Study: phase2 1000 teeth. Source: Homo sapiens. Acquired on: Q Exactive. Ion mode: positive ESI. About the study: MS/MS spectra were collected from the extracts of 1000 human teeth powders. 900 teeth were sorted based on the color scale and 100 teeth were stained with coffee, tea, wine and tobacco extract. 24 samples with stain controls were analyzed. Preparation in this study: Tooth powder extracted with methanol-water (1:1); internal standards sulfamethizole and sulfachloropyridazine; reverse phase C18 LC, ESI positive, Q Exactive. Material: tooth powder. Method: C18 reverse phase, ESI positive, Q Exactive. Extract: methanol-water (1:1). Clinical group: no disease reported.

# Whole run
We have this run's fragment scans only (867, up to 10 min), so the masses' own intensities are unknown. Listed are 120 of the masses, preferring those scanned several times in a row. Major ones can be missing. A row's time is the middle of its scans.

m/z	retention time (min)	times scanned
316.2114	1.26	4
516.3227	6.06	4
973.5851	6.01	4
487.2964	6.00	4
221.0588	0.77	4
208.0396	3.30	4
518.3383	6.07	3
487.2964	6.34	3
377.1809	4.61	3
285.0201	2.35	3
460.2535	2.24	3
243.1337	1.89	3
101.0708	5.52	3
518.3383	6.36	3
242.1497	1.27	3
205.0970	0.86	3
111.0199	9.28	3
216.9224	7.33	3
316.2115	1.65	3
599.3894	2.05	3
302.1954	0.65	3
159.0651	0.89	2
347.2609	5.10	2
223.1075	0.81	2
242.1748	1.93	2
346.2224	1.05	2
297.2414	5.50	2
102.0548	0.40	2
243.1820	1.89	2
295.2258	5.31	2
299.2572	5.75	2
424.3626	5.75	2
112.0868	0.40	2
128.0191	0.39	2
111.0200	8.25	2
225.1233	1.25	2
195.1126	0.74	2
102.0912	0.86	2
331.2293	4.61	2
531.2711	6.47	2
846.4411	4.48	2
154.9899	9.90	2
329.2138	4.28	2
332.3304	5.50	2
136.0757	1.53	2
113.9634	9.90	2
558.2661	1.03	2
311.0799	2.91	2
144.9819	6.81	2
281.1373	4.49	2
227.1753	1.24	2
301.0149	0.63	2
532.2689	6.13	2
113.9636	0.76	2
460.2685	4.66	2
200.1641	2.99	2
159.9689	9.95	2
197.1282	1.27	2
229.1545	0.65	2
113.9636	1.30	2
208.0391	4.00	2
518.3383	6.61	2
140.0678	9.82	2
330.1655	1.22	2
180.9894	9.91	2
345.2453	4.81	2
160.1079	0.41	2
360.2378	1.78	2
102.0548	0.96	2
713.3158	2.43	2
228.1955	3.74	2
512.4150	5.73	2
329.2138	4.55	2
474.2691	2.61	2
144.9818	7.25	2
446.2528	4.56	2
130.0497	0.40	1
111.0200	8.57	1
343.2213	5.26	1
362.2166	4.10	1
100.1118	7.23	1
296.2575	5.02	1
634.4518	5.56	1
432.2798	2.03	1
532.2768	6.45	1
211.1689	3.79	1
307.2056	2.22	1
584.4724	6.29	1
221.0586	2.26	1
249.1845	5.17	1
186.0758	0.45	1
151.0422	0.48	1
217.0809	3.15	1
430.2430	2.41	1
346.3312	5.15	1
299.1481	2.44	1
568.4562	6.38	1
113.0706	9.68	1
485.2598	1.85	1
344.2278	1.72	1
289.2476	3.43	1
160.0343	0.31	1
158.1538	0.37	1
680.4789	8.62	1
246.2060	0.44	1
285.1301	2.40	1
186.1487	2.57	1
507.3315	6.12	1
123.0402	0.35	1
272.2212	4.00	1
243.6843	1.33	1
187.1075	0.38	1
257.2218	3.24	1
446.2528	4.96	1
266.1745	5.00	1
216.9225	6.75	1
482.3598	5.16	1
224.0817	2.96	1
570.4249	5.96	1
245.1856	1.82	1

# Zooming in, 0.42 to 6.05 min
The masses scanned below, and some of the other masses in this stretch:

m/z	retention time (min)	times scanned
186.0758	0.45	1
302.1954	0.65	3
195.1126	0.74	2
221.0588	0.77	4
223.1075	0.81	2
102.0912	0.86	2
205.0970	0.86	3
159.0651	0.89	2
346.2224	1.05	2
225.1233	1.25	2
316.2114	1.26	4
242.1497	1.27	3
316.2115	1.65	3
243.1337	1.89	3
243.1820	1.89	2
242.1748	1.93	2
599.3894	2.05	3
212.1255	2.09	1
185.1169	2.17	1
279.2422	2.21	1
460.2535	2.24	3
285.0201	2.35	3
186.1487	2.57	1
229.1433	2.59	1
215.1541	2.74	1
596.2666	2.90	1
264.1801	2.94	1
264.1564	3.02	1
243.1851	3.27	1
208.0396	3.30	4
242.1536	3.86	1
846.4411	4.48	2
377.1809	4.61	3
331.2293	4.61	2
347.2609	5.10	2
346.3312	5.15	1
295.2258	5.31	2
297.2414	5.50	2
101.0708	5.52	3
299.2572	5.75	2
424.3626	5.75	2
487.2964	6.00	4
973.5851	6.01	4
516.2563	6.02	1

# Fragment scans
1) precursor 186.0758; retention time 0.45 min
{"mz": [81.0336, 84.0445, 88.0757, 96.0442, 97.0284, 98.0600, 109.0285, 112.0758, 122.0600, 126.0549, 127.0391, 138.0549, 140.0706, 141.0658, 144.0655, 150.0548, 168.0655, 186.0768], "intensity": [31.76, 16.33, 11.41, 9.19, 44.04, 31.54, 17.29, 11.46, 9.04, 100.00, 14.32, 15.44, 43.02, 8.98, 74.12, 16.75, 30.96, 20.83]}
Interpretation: Ion formula C8H12NO4+; adduct and structure open.
Peak assignments: 81.0336 C5H5O+ | 84.0445 C4H6NO+ | 88.0757 C4H10NO+ | 96.0442 C5H6NO+ | 97.0284 C5H5O2+ | 98.0600 C5H8NO+ | 109.0285 C6H5O2+ | 112.0758 C6H10NO+ | 122.0600 C7H8NO+ | 126.0549 C6H8NO2+ | 127.0391 C6H7O3+ | 138.0549 C7H8NO2+ | 140.0706 C7H10NO2+ | 144.0655 C6H10NO3+ | 150.0548 C8H8NO2+ | 168.0655 C8H10NO3+ | 186.0768 C8H12NO4+ (precursor)

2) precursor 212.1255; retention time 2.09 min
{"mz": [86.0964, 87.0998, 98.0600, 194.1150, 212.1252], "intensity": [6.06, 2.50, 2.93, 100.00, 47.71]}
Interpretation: Ion formula probably C9H19NNaO3+.
Peak assignments: 86.0964 C5H12N+ | 194.1150 C9H17NNaO2+ | 212.1252 C9H19NNaO3+ (precursor)

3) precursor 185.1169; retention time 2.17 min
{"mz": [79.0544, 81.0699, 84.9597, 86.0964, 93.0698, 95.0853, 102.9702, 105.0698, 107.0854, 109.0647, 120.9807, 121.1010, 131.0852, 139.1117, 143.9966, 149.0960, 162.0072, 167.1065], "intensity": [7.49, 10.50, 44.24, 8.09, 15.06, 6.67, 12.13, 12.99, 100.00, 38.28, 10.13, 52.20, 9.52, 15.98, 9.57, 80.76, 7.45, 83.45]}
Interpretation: C10H17O3+; most likely C10H16O3 as [M+H]+. No structure assigned.
Structure candidates for C10H16O3 [M+H]+, most likely first: 3-isopropenyl-6-oxoheptanoic acid, C=C(C)C(CCC(C)=O)CC(=O)O 0.16 | CC(=O)CCCCC1CCC(=O)O1 (in silico) 0.08 | other 0.76
Peak assignments: 79.0544 C6H7+ | 81.0699 C6H9+ | 93.0698 C7H9+ | 95.0853 C7H11+ | 105.0698 C8H9+ | 107.0854 C8H11+ | 109.0647 C7H9O+ | 121.1010 C9H13+ | 131.0852 C10H11+ | 139.1117 C9H15O+ | 149.0960 C10H13O+ | 167.1065 C10H15O2+

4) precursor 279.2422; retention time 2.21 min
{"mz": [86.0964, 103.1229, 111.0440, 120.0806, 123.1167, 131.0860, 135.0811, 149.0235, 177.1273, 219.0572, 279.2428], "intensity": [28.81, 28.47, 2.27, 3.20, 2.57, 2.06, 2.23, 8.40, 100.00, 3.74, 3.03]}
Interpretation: Ion formula probably C17H31N2O+.
Peak assignments: 86.0964 C5H12N+ | 103.1229 C5H15N2+ | 177.1273 C12H17O+ | 279.2428 C17H31N2O+ (precursor)

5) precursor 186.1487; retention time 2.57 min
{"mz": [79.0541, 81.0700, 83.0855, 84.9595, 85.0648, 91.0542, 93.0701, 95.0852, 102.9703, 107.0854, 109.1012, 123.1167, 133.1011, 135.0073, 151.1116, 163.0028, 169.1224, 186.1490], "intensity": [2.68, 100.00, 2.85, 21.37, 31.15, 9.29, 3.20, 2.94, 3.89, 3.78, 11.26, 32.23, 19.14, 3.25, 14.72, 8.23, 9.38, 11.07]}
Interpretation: Ion formula C10H20NO2+; adduct and structure open.
Peak assignments: 81.0700 C6H9+ | 85.0648 C5H9O+ | 91.0542 C7H7+ | 109.1012 C8H13+ | 123.1167 C9H15+ | 133.1011 C10H13+ | 151.1116 C10H15O+ | 169.1224 C10H17O2+ | 186.1490 C10H20NO2+ (precursor)

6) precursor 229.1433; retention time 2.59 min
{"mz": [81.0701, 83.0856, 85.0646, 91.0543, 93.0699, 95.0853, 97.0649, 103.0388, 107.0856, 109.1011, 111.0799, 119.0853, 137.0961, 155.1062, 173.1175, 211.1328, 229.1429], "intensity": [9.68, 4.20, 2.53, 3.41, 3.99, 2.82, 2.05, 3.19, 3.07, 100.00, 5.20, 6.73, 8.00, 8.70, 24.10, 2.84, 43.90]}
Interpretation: C12H21O4+; most likely C12H20O4 as [M+H]+. No structure assigned.
Peak assignments: 81.0701 C6H9+ | 83.0856 C6H11+ | 109.1011 C8H13+ | 111.0799 C7H11O+ | 119.0853 C9H11+ | 137.0961 C9H13O+ | 155.1062 C9H15O2+ | 173.1175 C9H17O3+ | 229.1429 C12H21O4+ (precursor)

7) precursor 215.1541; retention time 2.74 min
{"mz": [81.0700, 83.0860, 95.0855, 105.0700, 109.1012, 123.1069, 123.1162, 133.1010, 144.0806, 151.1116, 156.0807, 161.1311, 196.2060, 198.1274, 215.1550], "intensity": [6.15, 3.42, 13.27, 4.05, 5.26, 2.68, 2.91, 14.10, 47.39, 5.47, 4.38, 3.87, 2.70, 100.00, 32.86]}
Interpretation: C14H19N2+; most likely C14H18N2 as [M+H]+. No structure assigned.
Structure candidates for C14H18N2 [M+H]+, most likely first: 8,16-diazatetracyclo[7.4.3.01,9.02,7]hexadeca-2,4,6-triene, c1ccc2c(c1)NC13CCCCC21CCN3 0.04 | 1-propan-2-yl-2,3,4,9-tetrahydro-1H-pyrido[3,4-b]indole, CC(C)C1NCCc2c1[nH]c1ccccc21 0.03 | CCCC1NCCc2c1[nH]c1ccccc21 0.03 | other 0.90
Peak assignments: 81.0700 C6H9+ | 95.0855 C7H11+ | 105.0700 C8H9+ | 109.1012 C8H13+ | 133.1010 C10H13+ | 144.0806 C10H10N+ | 156.0807 C11H10N+ | 198.1274 C14H16N+ | 215.1550 C14H19N2+ (precursor)

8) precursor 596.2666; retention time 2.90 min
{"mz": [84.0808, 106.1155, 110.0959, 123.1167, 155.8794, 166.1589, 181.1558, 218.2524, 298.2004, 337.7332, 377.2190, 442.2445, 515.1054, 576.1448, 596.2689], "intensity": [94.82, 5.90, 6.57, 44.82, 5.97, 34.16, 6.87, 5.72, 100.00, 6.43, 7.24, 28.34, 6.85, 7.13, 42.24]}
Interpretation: Ion formula probably C27H43NNaO12+. Another ion of the same compound would help confirm this.
Peak assignments: 84.0808 C5H10N+ | 110.0959 C7H12N+ | 123.1167 C9H15+ | 166.1589 C11H20N+ | 181.1558 C10H22NaO+ | 298.2004 C16H28NO4+ | 442.2445 C22H36NO8+ | 596.2689 C27H43NNaO12+ (precursor)

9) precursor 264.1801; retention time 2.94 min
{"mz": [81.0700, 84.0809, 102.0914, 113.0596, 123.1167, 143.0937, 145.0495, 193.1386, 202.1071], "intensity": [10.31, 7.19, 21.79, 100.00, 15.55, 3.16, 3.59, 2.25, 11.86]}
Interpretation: Ion formula probably C12H26NO5+.
Peak assignments: 81.0700 C6H9+ | 113.0596 C6H9O2+ | 123.1167 C9H15+ | 202.1071 C9H16NO4+

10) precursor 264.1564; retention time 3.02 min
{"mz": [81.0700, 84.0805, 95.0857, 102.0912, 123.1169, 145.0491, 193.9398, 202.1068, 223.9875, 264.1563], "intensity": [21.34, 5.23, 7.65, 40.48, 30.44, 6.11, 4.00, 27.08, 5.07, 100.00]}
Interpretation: Ion formula C13H23NNaO3+; adduct and structure open. Another ion of the same compound would help confirm this.
Peak assignments: 81.0700 C6H9+ | 84.0805 C5H10N+ | 95.0857 C7H11+ | 102.0912 C5H12NO+ | 123.1169 C9H15+ | 264.1563 C13H23NNaO3+ (precursor)

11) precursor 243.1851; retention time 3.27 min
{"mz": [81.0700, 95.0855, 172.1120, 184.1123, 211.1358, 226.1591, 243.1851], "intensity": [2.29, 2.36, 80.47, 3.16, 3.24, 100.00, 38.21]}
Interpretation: C16H23N2+; most likely C16H22N2 as [M+H]+. No structure assigned.
Peak assignments: 172.1120 C12H14N+ | 226.1591 C16H20N+ | 243.1851 C16H23N2+ (precursor)

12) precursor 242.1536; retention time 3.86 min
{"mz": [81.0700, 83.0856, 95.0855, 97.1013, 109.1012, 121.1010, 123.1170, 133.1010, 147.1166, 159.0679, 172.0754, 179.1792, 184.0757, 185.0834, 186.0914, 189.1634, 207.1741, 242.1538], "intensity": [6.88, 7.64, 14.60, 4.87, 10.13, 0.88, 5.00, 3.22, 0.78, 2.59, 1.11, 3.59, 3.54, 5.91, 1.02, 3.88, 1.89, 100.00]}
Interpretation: Ion formula C16H20NO+; adduct and structure open.
Peak assignments: 81.0700 C6H9+ | 83.0856 C6H11+ | 95.0855 C7H11+ | 97.1013 C7H13+ | 109.1012 C8H13+ | 121.1010 C9H13+ | 123.1170 C9H15+ | 133.1010 C10H13+ | 147.1166 C11H15+ | 159.0679 C10H9NO+• | 172.0754 C11H10NO+ | 184.0757 C12H10NO+ | 185.0834 C12H11NO+• | 186.0914 C12H12NO+ | 242.1538 C16H20NO+ (precursor)

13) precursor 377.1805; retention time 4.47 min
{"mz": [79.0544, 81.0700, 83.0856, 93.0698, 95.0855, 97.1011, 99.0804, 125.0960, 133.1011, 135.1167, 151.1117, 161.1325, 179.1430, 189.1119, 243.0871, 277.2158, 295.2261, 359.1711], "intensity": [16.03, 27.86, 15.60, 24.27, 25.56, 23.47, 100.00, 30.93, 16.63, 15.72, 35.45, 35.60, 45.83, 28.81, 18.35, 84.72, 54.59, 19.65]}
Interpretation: Losses from the precursor: H2O to 359.1711. Fragments with one fitting formula: 161.1325 C12H17+, 151.1117 C10H15O+, 135.1167 C10H15+, 133.1011 C10H13+, 97.1011 C7H13+, 95.0855 C7H11+, 93.0698 C7H9+, 83.0856 C6H11+, 81.0700 C6H9+, 79.0544 C6H7+.

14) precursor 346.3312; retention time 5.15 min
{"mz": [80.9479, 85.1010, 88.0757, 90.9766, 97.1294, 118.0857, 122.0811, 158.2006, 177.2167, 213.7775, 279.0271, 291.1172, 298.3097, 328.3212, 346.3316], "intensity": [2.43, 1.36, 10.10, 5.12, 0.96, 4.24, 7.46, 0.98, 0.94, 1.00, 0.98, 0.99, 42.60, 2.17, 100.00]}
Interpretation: Ion formula C20H44NO3+; adduct and structure open. Likely class: Organonitrogen compounds.
Structure candidates for C20H44NO3 [M]+, most likely first: CCCCCCCCCCCCCCCC[N+](O)(CCO)CCO (in silico) 0.18 | other 0.82
Peak assignments: 88.0757 C4H10NO+ | 118.0857 C5H12NO2+ | 122.0811 C4H12NO3+ | 298.3097 C19H40NO+ | 328.3212 C20H42NO2+ | 346.3316 C20H44NO3+ (precursor)

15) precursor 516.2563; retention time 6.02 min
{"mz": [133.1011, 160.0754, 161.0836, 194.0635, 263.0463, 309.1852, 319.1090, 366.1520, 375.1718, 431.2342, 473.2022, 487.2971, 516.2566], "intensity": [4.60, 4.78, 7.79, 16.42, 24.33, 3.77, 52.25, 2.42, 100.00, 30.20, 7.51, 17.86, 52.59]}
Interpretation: No annotation.

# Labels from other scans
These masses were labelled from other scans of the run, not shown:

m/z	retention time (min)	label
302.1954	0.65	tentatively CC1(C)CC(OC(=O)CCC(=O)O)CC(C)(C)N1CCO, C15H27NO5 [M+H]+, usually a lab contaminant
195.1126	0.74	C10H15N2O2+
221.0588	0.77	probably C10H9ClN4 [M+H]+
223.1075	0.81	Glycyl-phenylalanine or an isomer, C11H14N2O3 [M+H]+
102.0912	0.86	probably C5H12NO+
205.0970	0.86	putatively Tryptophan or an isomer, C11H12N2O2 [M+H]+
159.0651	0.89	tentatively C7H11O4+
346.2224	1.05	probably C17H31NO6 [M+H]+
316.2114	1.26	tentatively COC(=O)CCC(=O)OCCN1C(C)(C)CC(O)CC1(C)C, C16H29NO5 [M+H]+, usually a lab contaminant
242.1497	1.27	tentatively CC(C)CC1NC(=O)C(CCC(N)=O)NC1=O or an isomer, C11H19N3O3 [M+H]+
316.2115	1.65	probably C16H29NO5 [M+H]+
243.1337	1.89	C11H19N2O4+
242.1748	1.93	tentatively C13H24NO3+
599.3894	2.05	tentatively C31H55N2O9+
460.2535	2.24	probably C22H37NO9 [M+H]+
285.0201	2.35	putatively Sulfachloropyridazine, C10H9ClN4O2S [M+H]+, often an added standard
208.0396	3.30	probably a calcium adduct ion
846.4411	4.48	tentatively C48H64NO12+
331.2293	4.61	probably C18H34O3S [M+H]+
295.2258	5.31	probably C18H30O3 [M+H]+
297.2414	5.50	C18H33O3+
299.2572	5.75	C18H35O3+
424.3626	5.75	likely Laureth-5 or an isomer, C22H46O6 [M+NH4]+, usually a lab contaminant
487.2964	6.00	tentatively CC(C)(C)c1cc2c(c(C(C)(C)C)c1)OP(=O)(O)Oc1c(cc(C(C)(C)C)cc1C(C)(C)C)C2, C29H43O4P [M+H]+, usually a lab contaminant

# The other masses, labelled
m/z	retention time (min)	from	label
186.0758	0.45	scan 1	C8H12NO4+
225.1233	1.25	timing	probably [M+H-NH3]+ of the molecule that gives 242.1497 (tentatively CC(C)CC1NC(=O)C(CCC(N)=O)NC1=O or an isomer)
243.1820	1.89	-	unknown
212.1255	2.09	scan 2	tentatively C9H19NNaO3+
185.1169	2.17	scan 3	probably C10H16O3 [M+H]+
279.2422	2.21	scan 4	tentatively C17H31N2O+
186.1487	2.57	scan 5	C10H20NO2+
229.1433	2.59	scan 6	probably C12H20O4 [M+H]+
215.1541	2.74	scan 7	probably C14H18N2 [M+H]+
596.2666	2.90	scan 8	tentatively C27H43NNaO12+
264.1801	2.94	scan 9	tentatively C12H26NO5+
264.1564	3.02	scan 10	probably C13H23NNaO3+
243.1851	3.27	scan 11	probably C16H22N2 [M+H]+
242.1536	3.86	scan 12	C16H20NO+
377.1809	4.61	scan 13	unknown
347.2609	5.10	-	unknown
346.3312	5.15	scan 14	C20H44NO3+
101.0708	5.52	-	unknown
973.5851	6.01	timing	probably [2M+H]+ of the molecule that gives 487.2964 (C29H43O4P), usually a lab contaminant
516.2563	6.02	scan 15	unknown

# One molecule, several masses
- At 1.27 min, 2 masses probably come from one molecule, tentatively CC(C)CC1NC(=O)C(CCC(N)=O)NC1=O or an isomer (C11H19N3O3): 242.1497 [M+H]+ and 225.1233 [M+H-NH3]+.
- At 6.00 min, 2 masses probably come from one molecule, tentatively CC(C)(C)c1cc2c(c(C(C)(C)C)c1)OP(=O)(O)Oc1c(cc(C(C)(C)C)cc1C(C)(C)C)C2 (C29H43O4P), usually a lab contaminant: 487.2964 [M+H]+ and 973.5851 [2M+H]+.